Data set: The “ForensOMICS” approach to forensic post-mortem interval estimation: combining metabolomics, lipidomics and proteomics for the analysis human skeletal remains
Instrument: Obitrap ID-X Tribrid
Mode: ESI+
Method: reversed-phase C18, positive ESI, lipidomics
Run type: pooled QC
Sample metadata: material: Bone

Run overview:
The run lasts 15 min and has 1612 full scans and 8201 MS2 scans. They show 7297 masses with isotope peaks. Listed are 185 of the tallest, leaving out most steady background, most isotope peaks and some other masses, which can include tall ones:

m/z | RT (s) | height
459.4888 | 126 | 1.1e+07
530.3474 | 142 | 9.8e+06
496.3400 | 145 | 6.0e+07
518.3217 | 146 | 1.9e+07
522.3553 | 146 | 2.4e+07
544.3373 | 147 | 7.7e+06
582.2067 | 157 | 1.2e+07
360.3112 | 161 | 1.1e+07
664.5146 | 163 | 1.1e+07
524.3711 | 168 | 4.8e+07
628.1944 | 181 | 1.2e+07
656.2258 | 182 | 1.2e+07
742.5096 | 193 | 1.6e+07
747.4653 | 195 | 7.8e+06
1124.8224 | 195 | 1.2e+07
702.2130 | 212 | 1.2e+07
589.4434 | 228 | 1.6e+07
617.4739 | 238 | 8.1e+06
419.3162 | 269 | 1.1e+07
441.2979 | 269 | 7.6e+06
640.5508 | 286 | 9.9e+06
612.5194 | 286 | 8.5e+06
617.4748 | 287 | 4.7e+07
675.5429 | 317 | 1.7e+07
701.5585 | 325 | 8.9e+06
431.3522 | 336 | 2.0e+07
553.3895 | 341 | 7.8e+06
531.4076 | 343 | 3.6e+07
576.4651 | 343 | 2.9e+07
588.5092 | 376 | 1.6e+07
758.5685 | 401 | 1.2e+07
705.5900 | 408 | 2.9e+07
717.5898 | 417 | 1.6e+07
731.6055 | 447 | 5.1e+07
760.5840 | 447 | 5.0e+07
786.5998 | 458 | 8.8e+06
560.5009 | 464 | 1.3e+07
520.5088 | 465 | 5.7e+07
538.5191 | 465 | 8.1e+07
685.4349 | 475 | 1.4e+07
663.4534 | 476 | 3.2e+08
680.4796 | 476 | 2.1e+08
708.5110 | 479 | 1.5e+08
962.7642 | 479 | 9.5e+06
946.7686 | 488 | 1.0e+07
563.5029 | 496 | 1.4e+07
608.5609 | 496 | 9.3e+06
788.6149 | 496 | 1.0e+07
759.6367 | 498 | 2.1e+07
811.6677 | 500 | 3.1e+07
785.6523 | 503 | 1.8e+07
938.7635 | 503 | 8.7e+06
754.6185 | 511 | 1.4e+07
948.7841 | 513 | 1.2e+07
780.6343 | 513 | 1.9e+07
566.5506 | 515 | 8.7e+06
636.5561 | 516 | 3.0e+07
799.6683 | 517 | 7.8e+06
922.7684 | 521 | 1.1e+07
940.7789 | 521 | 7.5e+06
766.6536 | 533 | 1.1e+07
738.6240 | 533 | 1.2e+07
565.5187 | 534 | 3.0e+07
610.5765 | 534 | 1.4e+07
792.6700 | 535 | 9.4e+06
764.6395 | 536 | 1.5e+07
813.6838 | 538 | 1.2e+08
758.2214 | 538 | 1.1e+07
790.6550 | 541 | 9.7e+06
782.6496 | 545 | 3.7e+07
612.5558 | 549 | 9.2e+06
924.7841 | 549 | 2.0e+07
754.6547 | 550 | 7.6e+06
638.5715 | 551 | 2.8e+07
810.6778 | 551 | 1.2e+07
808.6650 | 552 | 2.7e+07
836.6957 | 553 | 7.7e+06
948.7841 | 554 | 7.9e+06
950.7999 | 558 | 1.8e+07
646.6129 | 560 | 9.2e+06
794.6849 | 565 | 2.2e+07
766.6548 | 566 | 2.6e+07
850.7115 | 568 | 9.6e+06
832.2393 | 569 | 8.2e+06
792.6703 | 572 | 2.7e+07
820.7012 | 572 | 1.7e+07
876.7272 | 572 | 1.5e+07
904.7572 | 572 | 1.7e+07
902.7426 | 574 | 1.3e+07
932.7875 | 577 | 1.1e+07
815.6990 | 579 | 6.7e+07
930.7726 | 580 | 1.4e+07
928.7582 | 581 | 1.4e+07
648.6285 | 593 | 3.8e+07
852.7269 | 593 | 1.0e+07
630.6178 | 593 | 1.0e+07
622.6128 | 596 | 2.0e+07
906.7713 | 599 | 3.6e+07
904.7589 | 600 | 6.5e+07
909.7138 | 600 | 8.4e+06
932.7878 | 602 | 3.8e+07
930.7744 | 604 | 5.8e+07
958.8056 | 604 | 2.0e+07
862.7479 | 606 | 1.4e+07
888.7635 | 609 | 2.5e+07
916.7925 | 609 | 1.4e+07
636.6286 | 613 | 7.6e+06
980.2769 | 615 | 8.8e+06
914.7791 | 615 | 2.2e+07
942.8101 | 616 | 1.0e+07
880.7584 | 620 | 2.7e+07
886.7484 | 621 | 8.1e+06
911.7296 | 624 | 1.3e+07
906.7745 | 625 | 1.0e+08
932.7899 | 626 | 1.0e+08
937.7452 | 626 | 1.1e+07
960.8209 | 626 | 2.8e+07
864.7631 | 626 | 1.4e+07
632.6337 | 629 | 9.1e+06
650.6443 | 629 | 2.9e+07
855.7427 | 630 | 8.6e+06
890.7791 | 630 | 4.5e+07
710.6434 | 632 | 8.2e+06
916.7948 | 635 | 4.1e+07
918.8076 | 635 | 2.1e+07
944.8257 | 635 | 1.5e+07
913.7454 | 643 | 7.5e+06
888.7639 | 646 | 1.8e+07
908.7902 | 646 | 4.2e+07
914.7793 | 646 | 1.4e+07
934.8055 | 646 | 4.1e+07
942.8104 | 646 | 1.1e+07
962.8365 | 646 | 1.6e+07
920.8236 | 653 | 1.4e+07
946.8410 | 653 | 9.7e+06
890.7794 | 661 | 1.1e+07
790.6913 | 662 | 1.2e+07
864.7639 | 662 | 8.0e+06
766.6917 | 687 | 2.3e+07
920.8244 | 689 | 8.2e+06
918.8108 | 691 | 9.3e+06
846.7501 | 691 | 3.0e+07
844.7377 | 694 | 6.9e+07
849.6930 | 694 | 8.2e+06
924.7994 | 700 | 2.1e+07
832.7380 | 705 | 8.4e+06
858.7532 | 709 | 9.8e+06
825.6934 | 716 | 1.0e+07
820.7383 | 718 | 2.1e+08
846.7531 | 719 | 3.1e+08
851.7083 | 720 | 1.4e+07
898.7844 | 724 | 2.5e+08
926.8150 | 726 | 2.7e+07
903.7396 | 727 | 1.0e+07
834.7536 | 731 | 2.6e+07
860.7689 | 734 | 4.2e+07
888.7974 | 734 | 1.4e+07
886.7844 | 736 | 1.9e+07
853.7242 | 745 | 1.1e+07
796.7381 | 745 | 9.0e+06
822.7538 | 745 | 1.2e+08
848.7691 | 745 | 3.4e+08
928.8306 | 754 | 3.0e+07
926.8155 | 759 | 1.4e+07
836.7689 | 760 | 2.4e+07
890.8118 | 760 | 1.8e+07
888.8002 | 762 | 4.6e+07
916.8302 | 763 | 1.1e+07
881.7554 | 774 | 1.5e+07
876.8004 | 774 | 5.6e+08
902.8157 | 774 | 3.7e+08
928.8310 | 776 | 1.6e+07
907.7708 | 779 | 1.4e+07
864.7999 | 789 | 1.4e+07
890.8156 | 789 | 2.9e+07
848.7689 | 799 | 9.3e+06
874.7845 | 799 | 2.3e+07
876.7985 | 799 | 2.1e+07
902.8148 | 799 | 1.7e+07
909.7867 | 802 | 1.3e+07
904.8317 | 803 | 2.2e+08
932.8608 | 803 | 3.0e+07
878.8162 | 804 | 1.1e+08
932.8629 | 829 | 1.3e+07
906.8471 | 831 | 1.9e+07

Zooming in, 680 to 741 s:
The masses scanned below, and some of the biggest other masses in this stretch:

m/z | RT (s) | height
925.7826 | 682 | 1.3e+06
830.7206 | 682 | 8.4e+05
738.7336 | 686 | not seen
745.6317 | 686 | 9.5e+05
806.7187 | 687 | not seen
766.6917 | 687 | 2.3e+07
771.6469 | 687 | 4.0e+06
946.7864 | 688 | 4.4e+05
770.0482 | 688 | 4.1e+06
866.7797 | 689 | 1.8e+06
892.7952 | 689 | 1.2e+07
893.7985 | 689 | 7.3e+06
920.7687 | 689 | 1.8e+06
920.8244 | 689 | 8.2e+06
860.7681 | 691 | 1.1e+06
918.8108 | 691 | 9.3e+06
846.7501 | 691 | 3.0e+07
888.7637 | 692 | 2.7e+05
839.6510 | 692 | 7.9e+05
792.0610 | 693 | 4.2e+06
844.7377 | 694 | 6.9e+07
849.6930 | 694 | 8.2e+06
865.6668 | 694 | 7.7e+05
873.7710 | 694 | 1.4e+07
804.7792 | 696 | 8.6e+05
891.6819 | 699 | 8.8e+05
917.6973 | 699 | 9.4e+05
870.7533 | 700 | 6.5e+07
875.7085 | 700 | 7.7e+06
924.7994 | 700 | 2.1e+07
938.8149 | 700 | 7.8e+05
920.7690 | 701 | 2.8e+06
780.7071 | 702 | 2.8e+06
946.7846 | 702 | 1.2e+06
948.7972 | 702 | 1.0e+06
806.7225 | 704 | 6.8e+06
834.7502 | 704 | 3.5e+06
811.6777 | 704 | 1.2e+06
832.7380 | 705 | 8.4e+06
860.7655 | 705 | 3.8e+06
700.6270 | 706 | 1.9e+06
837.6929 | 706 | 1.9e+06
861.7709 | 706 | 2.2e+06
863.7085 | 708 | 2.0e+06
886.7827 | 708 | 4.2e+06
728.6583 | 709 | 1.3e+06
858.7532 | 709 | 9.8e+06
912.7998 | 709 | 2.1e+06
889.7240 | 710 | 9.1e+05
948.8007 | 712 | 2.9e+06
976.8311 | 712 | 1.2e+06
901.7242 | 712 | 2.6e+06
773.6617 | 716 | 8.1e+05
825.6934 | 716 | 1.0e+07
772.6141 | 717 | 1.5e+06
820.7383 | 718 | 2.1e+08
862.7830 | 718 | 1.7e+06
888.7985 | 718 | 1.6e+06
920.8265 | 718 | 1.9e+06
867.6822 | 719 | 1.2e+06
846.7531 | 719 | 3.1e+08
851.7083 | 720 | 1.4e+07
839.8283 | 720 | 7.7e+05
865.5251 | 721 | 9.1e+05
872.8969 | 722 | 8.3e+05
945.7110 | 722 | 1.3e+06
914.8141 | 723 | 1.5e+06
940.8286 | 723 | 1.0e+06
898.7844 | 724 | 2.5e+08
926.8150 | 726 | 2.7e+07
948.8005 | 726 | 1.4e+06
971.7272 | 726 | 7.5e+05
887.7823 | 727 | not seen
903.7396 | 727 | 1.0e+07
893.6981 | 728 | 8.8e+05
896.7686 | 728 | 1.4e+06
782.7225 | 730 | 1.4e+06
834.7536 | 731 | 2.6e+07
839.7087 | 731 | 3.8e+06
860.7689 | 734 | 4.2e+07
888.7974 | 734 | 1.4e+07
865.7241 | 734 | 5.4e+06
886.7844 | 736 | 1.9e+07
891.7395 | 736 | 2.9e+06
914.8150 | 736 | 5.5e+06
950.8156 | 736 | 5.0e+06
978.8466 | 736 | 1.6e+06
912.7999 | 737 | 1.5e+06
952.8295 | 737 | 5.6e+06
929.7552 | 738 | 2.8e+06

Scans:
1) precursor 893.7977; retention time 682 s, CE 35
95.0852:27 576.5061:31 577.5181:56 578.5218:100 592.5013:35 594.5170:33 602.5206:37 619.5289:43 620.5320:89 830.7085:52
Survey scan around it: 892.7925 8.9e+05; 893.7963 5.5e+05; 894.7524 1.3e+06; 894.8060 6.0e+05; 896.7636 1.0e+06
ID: The ion is C55H106NO7+. What was isolated is the M+1 isotope of that ion.

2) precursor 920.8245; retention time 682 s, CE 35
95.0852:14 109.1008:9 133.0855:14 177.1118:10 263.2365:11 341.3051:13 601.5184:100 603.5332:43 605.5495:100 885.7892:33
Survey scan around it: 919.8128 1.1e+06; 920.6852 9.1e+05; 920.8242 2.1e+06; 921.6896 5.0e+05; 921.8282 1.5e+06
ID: The ion is C57H110NO7+. Class: Glycerolipids.
Peak formulas, by exact mass: m/z 885.7892 C57H105O6+ loss of H2O + NH3 | m/z 605.5495 C39H73O4+ | m/z 603.5332 C39H71O4+ | m/z 341.3051 C21H41O3+ | m/z 263.2365 C18H31O+ | m/z 109.1008 C8H13+ | m/z 95.0852 C7H11+

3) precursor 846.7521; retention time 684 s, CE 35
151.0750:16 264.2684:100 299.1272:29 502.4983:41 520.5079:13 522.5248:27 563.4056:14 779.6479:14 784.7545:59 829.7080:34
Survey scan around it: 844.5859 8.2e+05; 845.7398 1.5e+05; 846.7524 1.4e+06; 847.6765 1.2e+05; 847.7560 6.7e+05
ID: Tentative composition C53H100NO6+. Class: Glycerolipids. A better scan would help confirm this.
Peak formulas, by exact mass: m/z 784.7545 C52H98NO3+ loss of CH2O3 | m/z 522.5248 C34H68NO2+ | m/z 520.5079 C34H66NO2+ | m/z 502.4983 C34H64NO+ | m/z 264.2684 C18H34N+ | m/z 151.0750 C9H11O2+

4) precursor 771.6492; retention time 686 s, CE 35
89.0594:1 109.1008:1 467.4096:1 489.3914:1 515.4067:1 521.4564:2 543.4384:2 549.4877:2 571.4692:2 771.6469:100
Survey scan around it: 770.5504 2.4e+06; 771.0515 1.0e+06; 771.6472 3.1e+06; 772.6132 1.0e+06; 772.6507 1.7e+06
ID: Ion C47H88NaO6+, likely [M+Na]+ of C47H88O6; structure open. Class: Glycerolipids.
Peak formulas, by exact mass: m/z 771.6469 C47H88NaO6+ (precursor) | m/z 571.4692 C35H64NaO4+ | m/z 549.4877 C35H65O4+ | m/z 543.4384 C33H60NaO4+ | m/z 521.4564 C33H61O4+ | m/z 515.4067 C31H56NaO4+ | m/z 467.4096 C29H55O4+ | m/z 109.1008 C8H13+

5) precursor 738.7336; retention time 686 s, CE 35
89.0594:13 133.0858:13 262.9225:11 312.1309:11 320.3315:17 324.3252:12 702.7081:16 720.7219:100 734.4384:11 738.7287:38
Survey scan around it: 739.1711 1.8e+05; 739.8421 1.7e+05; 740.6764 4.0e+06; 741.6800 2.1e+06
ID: Probably Cer 47:0;O3, C47H95NO4, as [M+H]+.
Peak formulas, by exact mass: m/z 738.7287 C47H96NO4+ (precursor) | m/z 720.7219 C47H94NO3+ loss of H2O | m/z 702.7081 C47H92NO2+ loss of 2 H2O | m/z 324.3252 C21H42NO+ | m/z 320.3315 C22H42N+

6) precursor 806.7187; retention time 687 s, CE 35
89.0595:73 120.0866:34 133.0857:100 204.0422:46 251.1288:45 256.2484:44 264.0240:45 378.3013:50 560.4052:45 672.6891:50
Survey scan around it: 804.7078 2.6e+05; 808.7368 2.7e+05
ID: Tentative composition C50H96NO6+. A better scan would help confirm this.

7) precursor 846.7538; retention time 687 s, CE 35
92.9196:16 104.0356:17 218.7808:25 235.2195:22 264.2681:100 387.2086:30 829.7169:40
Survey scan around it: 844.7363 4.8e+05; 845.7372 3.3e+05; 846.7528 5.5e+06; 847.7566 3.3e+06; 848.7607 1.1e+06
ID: Tentative composition C53H100NO6+.

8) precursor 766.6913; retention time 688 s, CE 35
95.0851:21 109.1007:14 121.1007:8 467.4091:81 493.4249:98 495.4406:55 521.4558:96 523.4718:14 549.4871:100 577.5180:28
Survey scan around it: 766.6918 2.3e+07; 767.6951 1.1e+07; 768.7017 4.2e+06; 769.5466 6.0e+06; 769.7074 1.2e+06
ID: Appears at about the same time as scan 4, and the two masses fit one molecule, C47H88O6, as [M+Na]+ there and [M+NH4]+ here. Level 3: TG 44:1 | C47H88O6 | [M+NH4]+.
Peak formulas, by exact mass: m/z 577.5180 C37H69O4+ | m/z 549.4871 C35H65O4+ | m/z 523.4718 C33H63O4+ | m/z 521.4558 C33H61O4+ | m/z 495.4406 C31H59O4+ | m/z 493.4249 C31H57O4+ | m/z 467.4091 C29H55O4+ | m/z 121.1007 C9H13+ | m/z 109.1007 C8H13+ | m/z 95.0851 C7H11+

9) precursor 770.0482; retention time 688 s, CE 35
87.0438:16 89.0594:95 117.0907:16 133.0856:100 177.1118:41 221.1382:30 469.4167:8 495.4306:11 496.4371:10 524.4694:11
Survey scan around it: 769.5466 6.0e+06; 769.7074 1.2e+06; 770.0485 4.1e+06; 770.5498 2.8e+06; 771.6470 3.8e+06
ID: Low-mass fragments fit 117.0907 C6H13O2+, 89.0594 C4H9O2+, 87.0438 C4H7O2+. Often a marker: 89.0594 (polyethylene glycol unit); isomers are possible. No confident formula. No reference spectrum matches. The spectrum may be mixed.

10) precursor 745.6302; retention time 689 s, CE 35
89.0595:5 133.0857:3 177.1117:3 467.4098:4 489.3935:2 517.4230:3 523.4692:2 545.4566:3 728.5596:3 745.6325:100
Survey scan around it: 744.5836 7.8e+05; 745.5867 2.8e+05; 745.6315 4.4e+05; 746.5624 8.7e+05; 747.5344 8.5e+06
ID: Tentative composition C45H86NaO6+.
Peak formulas, by exact mass: m/z 745.6325 C45H86NaO6+ (precursor) | m/z 517.4230 C31H58NaO4+ | m/z 467.4098 C29H55O4+

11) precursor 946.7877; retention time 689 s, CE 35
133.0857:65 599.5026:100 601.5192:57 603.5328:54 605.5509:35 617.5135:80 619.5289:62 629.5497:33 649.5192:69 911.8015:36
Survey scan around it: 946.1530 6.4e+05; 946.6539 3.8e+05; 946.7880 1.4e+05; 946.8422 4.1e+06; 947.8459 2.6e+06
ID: Tentative composition C61H104NO6+. The spectrum may be mixed.
Peak formulas, by exact mass: m/z 649.5192 C43H69O4+ | m/z 629.5497 C41H73O4+ | m/z 619.5289 C39H71O5+ | m/z 617.5135 C39H69O5+ | m/z 605.5509 C39H73O4+ | m/z 603.5328 C39H71O4+ | m/z 601.5192 C39H69O4+ | m/z 599.5026 C39H67O4+

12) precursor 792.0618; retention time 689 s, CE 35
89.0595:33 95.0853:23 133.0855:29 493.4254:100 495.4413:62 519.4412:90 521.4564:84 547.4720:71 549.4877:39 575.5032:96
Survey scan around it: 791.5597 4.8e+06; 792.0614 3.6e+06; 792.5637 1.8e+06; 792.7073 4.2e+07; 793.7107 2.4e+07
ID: Low-mass fragments fit 95.0853 C7H11+, 89.0595 C4H9O2+. Often a marker: 89.0595 (polyethylene glycol unit); isomers are possible. No confident formula. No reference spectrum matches. The spectrum may be mixed.

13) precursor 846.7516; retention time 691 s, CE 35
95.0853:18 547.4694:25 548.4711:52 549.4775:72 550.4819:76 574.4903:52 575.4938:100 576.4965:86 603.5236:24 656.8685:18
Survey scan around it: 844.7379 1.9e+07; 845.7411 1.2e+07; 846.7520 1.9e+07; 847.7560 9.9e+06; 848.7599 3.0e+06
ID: The ion is C53H100NO6+.

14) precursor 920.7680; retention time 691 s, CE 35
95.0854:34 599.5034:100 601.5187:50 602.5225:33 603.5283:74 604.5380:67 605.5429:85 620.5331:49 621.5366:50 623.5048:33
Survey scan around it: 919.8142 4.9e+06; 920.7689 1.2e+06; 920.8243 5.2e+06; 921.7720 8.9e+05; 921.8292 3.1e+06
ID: The ion is C57H103NNaO6+. Another ion of the same compound would help confirm this.
Peak formulas, by exact mass: m/z 603.5283 C37H72NaO4+ | m/z 601.5187 C39H69O4+ | m/z 599.5034 C39H67O4+ | m/z 95.0854 C7H11+

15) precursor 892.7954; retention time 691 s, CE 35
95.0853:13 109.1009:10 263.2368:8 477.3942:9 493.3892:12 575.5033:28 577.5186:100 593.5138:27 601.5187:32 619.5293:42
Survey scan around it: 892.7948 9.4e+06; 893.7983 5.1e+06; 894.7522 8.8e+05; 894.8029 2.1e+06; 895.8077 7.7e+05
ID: Ion C55H106NO7+, likely [M+NH4]+ of C55H102O7; structure open. Class: Glycerolipids.
Peak formulas, by exact mass: m/z 619.5293 C39H71O5+ | m/z 593.5138 C37H69O5+ | m/z 577.5186 C37H69O4+ | m/z 575.5033 C37H67O4+ | m/z 493.3892 C30H53O5+ | m/z 477.3942 C30H53O4+ | m/z 263.2368 C18H31O+ | m/z 109.1009 C8H13+ | m/z 95.0853 C7H11+

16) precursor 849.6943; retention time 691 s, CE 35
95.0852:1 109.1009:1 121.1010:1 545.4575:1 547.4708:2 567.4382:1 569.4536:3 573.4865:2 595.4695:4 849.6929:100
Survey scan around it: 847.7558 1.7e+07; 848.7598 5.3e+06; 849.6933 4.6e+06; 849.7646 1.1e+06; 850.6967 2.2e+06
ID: Tentative composition C53H94NaO6+.
Peak formulas, by exact mass: m/z 849.6929 C53H94NaO6+ (precursor) | m/z 545.4575 C35H61O4+ | m/z 121.1010 C9H13+ | m/z 109.1009 C8H13+ | m/z 95.0852 C7H11+

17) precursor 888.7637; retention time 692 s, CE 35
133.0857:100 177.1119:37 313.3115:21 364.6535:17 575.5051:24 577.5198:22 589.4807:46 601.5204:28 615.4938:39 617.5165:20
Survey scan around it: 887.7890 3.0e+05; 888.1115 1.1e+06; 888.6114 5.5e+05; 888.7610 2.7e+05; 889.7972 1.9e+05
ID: Ion C55H102NO7+, likely [M+NH4]+ of C55H98O7; structure open. A better scan would help confirm this. The spectrum may be mixed.
Peak formulas, by exact mass: m/z 589.4807 C37H65O5+ | m/z 577.5198 C37H69O4+

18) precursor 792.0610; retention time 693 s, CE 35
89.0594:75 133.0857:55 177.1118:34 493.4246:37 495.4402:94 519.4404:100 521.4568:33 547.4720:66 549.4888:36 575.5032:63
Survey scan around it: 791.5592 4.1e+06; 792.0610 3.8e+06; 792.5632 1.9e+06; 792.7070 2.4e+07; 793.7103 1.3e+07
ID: Low-mass fragments fit 89.0594 C4H9O2+. Often a marker: 89.0594 (polyethylene glycol unit); isomers are possible. No confident formula. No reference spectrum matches. The spectrum may be mixed.

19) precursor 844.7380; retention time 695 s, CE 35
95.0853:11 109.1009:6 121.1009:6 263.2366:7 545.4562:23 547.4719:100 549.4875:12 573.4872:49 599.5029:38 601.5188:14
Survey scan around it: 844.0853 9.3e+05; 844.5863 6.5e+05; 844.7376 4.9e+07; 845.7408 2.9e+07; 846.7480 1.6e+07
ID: Comes out with scan 16, and the two masses fit one molecule, C53H94O6, as [M+Na]+ there and [M+NH4]+ here. triacylglycerol; TG 50:4; C53H94O6; [M+NH4]+.
Peak formulas, by exact mass: m/z 601.5188 C39H69O4+ | m/z 599.5029 C39H67O4+ | m/z 573.4872 C37H65O4+ | m/z 549.4875 C35H65O4+ | m/z 547.4719 C35H63O4+ | m/z 545.4562 C35H61O4+ | m/z 263.2366 C18H31O+ | m/z 121.1009 C9H13+ | m/z 109.1009 C8H13+ | m/z 95.0853 C7H11+

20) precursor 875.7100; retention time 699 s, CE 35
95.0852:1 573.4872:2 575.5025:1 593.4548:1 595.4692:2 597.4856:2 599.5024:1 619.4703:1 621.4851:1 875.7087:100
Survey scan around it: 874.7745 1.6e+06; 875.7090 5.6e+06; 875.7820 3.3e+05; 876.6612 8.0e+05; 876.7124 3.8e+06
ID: Tentative composition C55H96NaO6+.
Peak formulas, by exact mass: m/z 875.7087 C55H96NaO6+ (precursor) | m/z 619.4703 C39H64NaO4+ | m/z 599.5024 C39H67O4+ | m/z 575.5025 C37H67O4+ | m/z 573.4872 C37H65O4+ | m/z 95.0852 C7H11+

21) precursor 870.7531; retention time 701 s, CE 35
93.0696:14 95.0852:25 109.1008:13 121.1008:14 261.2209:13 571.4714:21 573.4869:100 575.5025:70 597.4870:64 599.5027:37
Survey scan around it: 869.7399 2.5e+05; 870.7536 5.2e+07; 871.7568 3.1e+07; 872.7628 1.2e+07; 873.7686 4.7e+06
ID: Elutes with scan 20, and together they fit one molecule, C55H96O6, as [M+Na]+ there and [M+NH4]+ here. Lipid: TG 52:5 (C55H96O6, [M+NH4]+).
Peak formulas, by exact mass: m/z 599.5027 C39H67O4+ | m/z 597.4870 C39H65O4+ | m/z 575.5025 C37H67O4+ | m/z 573.4869 C37H65O4+ | m/z 571.4714 C37H63O4+ | m/z 261.2209 C18H29O+ | m/z 121.1008 C9H13+ | m/z 109.1008 C8H13+ | m/z 95.0852 C7H11+ | m/z 93.0696 C7H9+

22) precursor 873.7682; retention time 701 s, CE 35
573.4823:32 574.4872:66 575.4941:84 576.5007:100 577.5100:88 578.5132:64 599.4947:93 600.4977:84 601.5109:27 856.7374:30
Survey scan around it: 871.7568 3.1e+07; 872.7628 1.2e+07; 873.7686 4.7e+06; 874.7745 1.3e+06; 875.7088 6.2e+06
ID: Tentative composition C55H102NO6+. What was isolated is the M+1 isotope of that ion.

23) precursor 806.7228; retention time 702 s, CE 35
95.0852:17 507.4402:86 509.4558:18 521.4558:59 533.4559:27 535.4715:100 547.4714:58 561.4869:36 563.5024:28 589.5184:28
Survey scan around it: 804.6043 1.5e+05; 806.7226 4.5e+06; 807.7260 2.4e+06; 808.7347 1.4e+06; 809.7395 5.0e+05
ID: [M+NH4]+ of TG 47:2, C50H92O6 (rule-based lipid annotation).
Peak formulas, by exact mass: m/z 589.5184 C38H69O4+ | m/z 563.5024 C36H67O4+ | m/z 561.4869 C36H65O4+ | m/z 547.4714 C35H63O4+ | m/z 535.4715 C34H63O4+ | m/z 533.4559 C34H61O4+ | m/z 521.4558 C33H61O4+ | m/z 509.4558 C32H61O4+ | m/z 507.4402 C32H59O4+ | m/z 95.0852 C7H11+

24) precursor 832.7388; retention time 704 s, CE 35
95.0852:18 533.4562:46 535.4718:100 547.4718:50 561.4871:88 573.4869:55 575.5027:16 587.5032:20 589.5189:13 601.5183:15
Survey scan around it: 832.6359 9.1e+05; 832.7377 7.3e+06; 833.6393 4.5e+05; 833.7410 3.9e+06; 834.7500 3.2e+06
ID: [M+NH4]+ of TG 49:3, C52H94O6 (rule-based lipid annotation). Sum composition; the individual chains are not resolved.
Peak formulas, by exact mass: m/z 601.5183 C39H69O4+ | m/z 589.5189 C38H69O4+ | m/z 587.5032 C38H67O4+ | m/z 575.5027 C37H67O4+ | m/z 573.4869 C37H65O4+ | m/z 561.4871 C36H65O4+ | m/z 547.4718 C35H63O4+ | m/z 535.4718 C34H63O4+ | m/z 533.4562 C34H61O4+ | m/z 95.0852 C7H11+

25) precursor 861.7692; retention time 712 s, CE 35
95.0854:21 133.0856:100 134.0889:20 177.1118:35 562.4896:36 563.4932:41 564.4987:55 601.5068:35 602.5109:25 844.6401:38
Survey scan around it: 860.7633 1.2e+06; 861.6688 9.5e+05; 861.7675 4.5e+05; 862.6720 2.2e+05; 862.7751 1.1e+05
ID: The ion is C54H102NO6+. What was isolated is the M+1 isotope of that ion. The spectrum may be mixed.

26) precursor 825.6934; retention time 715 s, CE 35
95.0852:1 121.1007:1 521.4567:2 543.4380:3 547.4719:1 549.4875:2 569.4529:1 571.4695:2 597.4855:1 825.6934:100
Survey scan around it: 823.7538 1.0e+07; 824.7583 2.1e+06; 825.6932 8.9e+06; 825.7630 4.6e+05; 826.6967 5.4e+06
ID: Ion C51H94NaO6+, likely [M+Na]+ of C51H94O6; structure open. Class: Glycerolipids.
Peak formulas, by exact mass: m/z 825.6934 C51H94NaO6+ (precursor) | m/z 597.4855 C37H66NaO4+ | m/z 569.4529 C35H62NaO4+ | m/z 549.4875 C35H65O4+ | m/z 547.4719 C35H63O4+ | m/z 521.4567 C33H61O4+ | m/z 121.1007 C9H13+ | m/z 95.0852 C7H11+

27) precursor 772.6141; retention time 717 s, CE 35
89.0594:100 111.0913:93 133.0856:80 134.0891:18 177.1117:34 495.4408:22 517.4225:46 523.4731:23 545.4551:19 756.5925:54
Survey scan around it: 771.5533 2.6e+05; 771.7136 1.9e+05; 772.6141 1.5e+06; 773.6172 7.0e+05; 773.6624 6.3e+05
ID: Tentative composition C40H86NO12+. This spectrum alone may not be enough to confirm it.

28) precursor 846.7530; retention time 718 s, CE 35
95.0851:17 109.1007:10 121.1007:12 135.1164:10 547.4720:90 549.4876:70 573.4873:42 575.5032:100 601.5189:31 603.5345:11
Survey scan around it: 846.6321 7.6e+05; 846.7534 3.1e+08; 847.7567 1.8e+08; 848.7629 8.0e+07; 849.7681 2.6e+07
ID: Level 3: TG 50:3 | C53H96O6 | [M+NH4]+. Sum composition; the individual chains are not resolved.
Peak formulas, by exact mass: m/z 603.5345 C39H71O4+ | m/z 601.5189 C39H69O4+ | m/z 575.5032 C37H67O4+ | m/z 573.4873 C37H65O4+ | m/z 549.4876 C35H65O4+ | m/z 547.4720 C35H63O4+ | m/z 135.1164 C10H15+ | m/z 121.1007 C9H13+ | m/z 109.1007 C8H13+ | m/z 95.0851 C7H11+

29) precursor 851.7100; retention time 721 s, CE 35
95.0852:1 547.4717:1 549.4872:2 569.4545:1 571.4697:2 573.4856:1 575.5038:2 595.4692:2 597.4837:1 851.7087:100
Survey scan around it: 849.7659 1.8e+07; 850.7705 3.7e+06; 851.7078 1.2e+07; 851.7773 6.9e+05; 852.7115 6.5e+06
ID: Appears at about the same time as scan 28, and together they fit one molecule, C53H96O6, as [M+NH4]+ there and [M+Na]+ here. The ion is then C53H96NaO6+.
Peak formulas, by exact mass: m/z 851.7087 C53H96NaO6+ (precursor) | m/z 597.4837 C37H66NaO4+ | m/z 595.4692 C37H64NaO4+ | m/z 575.5038 C37H67O4+ | m/z 549.4872 C35H65O4+ | m/z 547.4717 C35H63O4+ | m/z 95.0852 C7H11+

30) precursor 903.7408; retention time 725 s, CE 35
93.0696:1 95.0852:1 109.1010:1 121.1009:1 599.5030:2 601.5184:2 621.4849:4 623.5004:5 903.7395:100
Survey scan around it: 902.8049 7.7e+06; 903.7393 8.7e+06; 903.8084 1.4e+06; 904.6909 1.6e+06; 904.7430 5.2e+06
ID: Ion C57H100NaO6+, likely [M+Na]+ of C57H100O6; structure open. Class: Glycerolipids.
Peak formulas, by exact mass: m/z 903.7395 C57H100NaO6+ (precursor) | m/z 601.5184 C39H69O4+ | m/z 599.5030 C39H67O4+ | m/z 121.1009 C9H13+ | m/z 109.1010 C8H13+ | m/z 95.0852 C7H11+ | m/z 93.0696 C7H9+

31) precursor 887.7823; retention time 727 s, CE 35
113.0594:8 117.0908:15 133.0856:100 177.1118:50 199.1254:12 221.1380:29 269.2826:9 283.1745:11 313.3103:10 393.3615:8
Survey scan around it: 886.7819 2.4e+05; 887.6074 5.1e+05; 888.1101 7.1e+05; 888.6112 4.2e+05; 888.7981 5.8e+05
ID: Low-mass fragments fit 117.0908 C6H13O2+, 113.0594 C6H9O2+. No confident formula. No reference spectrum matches.

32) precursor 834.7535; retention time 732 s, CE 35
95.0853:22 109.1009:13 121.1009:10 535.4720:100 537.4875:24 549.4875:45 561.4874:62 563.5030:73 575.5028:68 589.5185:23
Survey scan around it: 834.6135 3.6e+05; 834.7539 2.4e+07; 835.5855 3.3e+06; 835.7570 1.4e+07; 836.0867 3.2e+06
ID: Level 3: TG 49:2 | C52H96O6 | [M+NH4]+.
Peak formulas, by exact mass: m/z 589.5185 C38H69O4+ | m/z 575.5028 C37H67O4+ | m/z 563.5030 C36H67O4+ | m/z 561.4874 C36H65O4+ | m/z 549.4875 C35H65O4+ | m/z 537.4875 C34H65O4+ | m/z 535.4720 C34H63O4+ | m/z 121.1009 C9H13+ | m/z 109.1009 C8H13+ | m/z 95.0853 C7H11+

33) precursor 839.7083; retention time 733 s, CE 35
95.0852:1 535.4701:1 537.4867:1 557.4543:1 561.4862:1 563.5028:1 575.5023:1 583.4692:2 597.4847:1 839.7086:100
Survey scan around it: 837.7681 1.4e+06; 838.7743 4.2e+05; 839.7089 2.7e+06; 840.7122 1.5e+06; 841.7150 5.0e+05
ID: Comes out with scan 32, and together they fit one molecule, C52H96O6, as [M+NH4]+ there and [M+Na]+ here. The ion is then C52H96NaO6+.
Peak formulas, by exact mass: m/z 839.7086 C52H96NaO6+ (precursor) | m/z 597.4847 C37H66NaO4+ | m/z 583.4692 C36H64NaO4+ | m/z 575.5023 C37H67O4+ | m/z 563.5028 C36H67O4+ | m/z 537.4867 C34H65O4+ | m/z 95.0852 C7H11+

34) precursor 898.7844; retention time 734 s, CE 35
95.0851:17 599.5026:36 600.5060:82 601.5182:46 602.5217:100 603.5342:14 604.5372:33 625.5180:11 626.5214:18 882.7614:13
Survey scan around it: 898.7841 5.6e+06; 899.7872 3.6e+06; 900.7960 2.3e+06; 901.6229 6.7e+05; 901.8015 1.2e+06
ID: Level 3: TG 54:5 | C57H100O6 | [M+NH4]+.
Peak formulas, by exact mass: m/z 882.7614 C57H102O6+• | m/z 625.5180 C41H69O4+ | m/z 603.5342 C39H71O4+ | m/z 601.5182 C39H69O4+ | m/z 599.5026 C39H67O4+ | m/z 95.0851 C7H11+

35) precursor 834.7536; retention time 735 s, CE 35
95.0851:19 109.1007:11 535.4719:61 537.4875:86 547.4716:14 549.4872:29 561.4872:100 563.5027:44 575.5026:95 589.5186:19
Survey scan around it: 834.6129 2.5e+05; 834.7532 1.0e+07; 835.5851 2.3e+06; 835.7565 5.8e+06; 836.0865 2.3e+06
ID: Level 3: TG 49:2 | C52H96O6 | [M+NH4]+. Only the total of carbons and double bonds is known.
Peak formulas, by exact mass: m/z 589.5186 C38H69O4+ | m/z 575.5026 C37H67O4+ | m/z 563.5027 C36H67O4+ | m/z 561.4872 C36H65O4+ | m/z 549.4872 C35H65O4+ | m/z 547.4716 C35H63O4+ | m/z 537.4875 C34H65O4+ | m/z 535.4719 C34H63O4+ | m/z 109.1007 C8H13+ | m/z 95.0851 C7H11+

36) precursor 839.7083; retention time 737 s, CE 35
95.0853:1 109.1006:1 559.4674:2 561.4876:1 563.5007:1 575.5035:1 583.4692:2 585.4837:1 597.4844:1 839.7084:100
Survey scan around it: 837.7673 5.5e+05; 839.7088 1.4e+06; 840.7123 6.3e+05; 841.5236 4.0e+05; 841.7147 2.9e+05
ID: Comes out with scan 32, and the two masses fit one molecule, C52H96O6, as [M+NH4]+ there and [M+Na]+ here. So this ion is probably C52H96NaO6+.
Peak formulas, by exact mass: m/z 839.7084 C52H96NaO6+ (precursor) | m/z 597.4844 C37H66NaO4+ | m/z 585.4837 C36H66NaO4+ | m/z 583.4692 C36H64NaO4+ | m/z 575.5035 C37H67O4+ | m/z 561.4876 C36H65O4+ | m/z 559.4674 C34H64NaO4+ | m/z 109.1006 C8H13+ | m/z 95.0853 C7H11+

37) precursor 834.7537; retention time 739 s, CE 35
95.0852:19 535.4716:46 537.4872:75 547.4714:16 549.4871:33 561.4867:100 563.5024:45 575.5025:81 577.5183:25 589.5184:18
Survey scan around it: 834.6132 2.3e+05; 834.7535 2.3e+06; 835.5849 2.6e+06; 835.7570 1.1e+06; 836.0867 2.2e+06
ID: Level 3: TG 49:2 | C52H96O6 | [M+NH4]+.
Peak formulas, by exact mass: m/z 589.5184 C38H69O4+ | m/z 577.5183 C37H69O4+ | m/z 575.5025 C37H67O4+ | m/z 563.5024 C36H67O4+ | m/z 561.4867 C36H65O4+ | m/z 549.4871 C35H65O4+ | m/z 547.4714 C35H63O4+ | m/z 537.4872 C34H65O4+ | m/z 535.4716 C34H63O4+ | m/z 95.0852 C7H11+

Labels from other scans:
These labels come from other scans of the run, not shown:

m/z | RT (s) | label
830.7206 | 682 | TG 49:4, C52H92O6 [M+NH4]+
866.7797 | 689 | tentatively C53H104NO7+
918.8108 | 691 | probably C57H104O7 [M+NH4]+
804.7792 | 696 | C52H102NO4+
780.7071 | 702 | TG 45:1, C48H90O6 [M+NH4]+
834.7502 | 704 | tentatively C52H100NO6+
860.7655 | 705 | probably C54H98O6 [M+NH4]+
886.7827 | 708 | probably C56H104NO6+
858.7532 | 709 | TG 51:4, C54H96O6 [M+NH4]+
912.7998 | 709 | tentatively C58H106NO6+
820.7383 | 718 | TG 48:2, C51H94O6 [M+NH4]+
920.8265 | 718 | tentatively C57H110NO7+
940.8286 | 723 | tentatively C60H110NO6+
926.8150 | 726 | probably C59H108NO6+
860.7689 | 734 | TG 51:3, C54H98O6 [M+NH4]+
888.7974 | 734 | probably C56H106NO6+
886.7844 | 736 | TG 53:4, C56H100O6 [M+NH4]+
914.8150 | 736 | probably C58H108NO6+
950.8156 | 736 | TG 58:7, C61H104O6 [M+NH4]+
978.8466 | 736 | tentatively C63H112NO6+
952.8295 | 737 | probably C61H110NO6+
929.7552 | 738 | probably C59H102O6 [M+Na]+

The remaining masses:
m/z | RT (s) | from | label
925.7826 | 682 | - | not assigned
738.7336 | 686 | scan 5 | likely Cer 47:0;O3, C47H95NO4 [M+H]+ (not in the survey scan, so doubtful)
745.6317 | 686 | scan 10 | tentatively C45H86NaO6+
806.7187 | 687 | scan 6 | tentatively C50H96NO6+ (not in the survey scan, so doubtful)
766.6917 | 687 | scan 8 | TG 44:1, C47H88O6 [M+NH4]+
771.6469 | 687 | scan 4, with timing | probably [M+Na]+ of the molecule that gives 766.6917 (TG 44:1)
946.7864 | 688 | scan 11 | tentatively C61H104NO6+ (the spectrum may be mixed)
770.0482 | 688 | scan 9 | not assigned
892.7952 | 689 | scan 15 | probably C55H102O7 [M+NH4]+
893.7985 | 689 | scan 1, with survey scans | probably an isotope peak of 892.7952
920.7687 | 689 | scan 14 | probably C57H103NNaO6+
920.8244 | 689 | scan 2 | C57H110NO7+
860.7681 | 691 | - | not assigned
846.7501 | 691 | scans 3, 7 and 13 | tentatively C53H100NO6+
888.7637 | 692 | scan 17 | probably C55H98O7 [M+NH4]+ (the spectrum may be mixed)
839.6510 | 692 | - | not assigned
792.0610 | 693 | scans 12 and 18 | not assigned
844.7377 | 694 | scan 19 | TG 50:4, C53H94O6 [M+NH4]+
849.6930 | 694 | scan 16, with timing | probably [M+Na]+ of the molecule that gives 844.7377 (TG 50:4)
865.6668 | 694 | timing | probably [M+K]+ of the molecule that gives 844.7377 (TG 50:4)
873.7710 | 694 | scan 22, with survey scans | probably an isotope peak of 872.7653
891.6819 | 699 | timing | probably [M+K]+ of the molecule that gives 870.7533 (TG 52:5)
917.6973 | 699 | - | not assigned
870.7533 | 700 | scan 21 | TG 52:5, C55H96O6 [M+NH4]+
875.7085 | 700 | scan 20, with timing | probably [M+Na]+ of the molecule that gives 870.7533 (TG 52:5)
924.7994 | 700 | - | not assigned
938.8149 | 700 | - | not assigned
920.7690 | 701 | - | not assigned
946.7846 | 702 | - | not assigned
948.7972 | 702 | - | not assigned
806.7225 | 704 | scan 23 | TG 47:2, C50H92O6 [M+NH4]+
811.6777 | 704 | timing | probably [M+Na]+ of the molecule that gives 806.7225 (TG 47:2)
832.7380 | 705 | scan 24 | TG 49:3, C52H94O6 [M+NH4]+
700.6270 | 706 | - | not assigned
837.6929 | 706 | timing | probably [M+Na]+ of the molecule that gives 832.7380 (TG 49:3)
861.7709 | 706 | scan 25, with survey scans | probably an isotope peak of 860.7655
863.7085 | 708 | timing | probably [M+Na]+ of the molecule that gives 858.7532 (TG 51:4)
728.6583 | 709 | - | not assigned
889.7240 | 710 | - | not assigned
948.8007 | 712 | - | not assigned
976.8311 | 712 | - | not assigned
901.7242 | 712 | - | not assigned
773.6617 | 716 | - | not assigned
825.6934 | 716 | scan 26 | probably C51H94O6 [M+Na]+
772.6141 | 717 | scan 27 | tentatively C40H86NO12+
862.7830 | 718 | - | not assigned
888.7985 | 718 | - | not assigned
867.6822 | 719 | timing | probably [M+K]+ of the molecule that gives 846.7531 (TG 50:3)
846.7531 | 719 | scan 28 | TG 50:3, C53H96O6 [M+NH4]+
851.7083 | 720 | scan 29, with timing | probably [M+Na]+ of the molecule that gives 846.7531 (TG 50:3)
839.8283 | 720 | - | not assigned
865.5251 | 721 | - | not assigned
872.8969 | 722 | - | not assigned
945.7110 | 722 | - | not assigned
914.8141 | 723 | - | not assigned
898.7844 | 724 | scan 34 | TG 54:5, C57H100O6 [M+NH4]+
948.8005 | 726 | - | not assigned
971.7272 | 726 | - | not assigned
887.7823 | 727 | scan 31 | not assigned
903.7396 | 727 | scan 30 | probably C57H100O6 [M+Na]+
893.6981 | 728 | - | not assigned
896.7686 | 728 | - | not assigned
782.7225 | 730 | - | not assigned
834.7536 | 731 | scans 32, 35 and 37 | TG 49:2, C52H96O6 [M+NH4]+
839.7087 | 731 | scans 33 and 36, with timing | probably [M+Na]+ of the molecule that gives 834.7536 (TG 49:2)
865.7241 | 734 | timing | probably [M+Na]+ of the molecule that gives 860.7689 (TG 51:3)
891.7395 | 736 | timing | probably [M+Na]+ of the molecule that gives 886.7844 (TG 53:4)
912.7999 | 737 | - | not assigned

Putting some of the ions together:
- At 687 s, 2 masses probably come from one molecule, TG 44:1 (C47H88O6): 766.6917 [M+NH4]+ and 771.6469 [M+Na]+.
- At 694 s, 3 masses probably come from one molecule, TG 50:4 (C53H94O6): 844.7377 [M+NH4]+, 849.6930 [M+Na]+ and 865.6668 [M+K]+.
- At 700 s, 3 masses probably come from one molecule, TG 52:5 (C55H96O6): 870.7533 [M+NH4]+, 875.7085 [M+Na]+ and 891.6819 [M+K]+.
- At 704 s, 2 masses probably come from one molecule, TG 47:2 (C50H92O6): 806.7225 [M+NH4]+ and 811.6777 [M+Na]+.
- At 705 s, 2 masses probably come from one molecule, TG 49:3 (C52H94O6): 832.7380 [M+NH4]+ and 837.6929 [M+Na]+.
- At 709 s, 2 masses probably come from one molecule, TG 51:4 (C54H96O6): 858.7532 [M+NH4]+ and 863.7085 [M+Na]+.
- At 719 s, 3 masses probably come from one molecule, TG 50:3 (C53H96O6): 846.7531 [M+NH4]+, 851.7083 [M+Na]+ and 867.6822 [M+K]+.
- At 731 s, 2 masses probably come from one molecule, TG 49:2 (C52H96O6): 834.7536 [M+NH4]+ and 839.7087 [M+Na]+.
- At 734 s, 2 masses probably come from one molecule, TG 51:3 (C54H98O6): 860.7689 [M+NH4]+ and 865.7241 [M+Na]+.
- At 736 s, 2 masses probably come from one molecule, TG 53:4 (C56H100O6): 886.7844 [M+NH4]+ and 891.7395 [M+Na]+.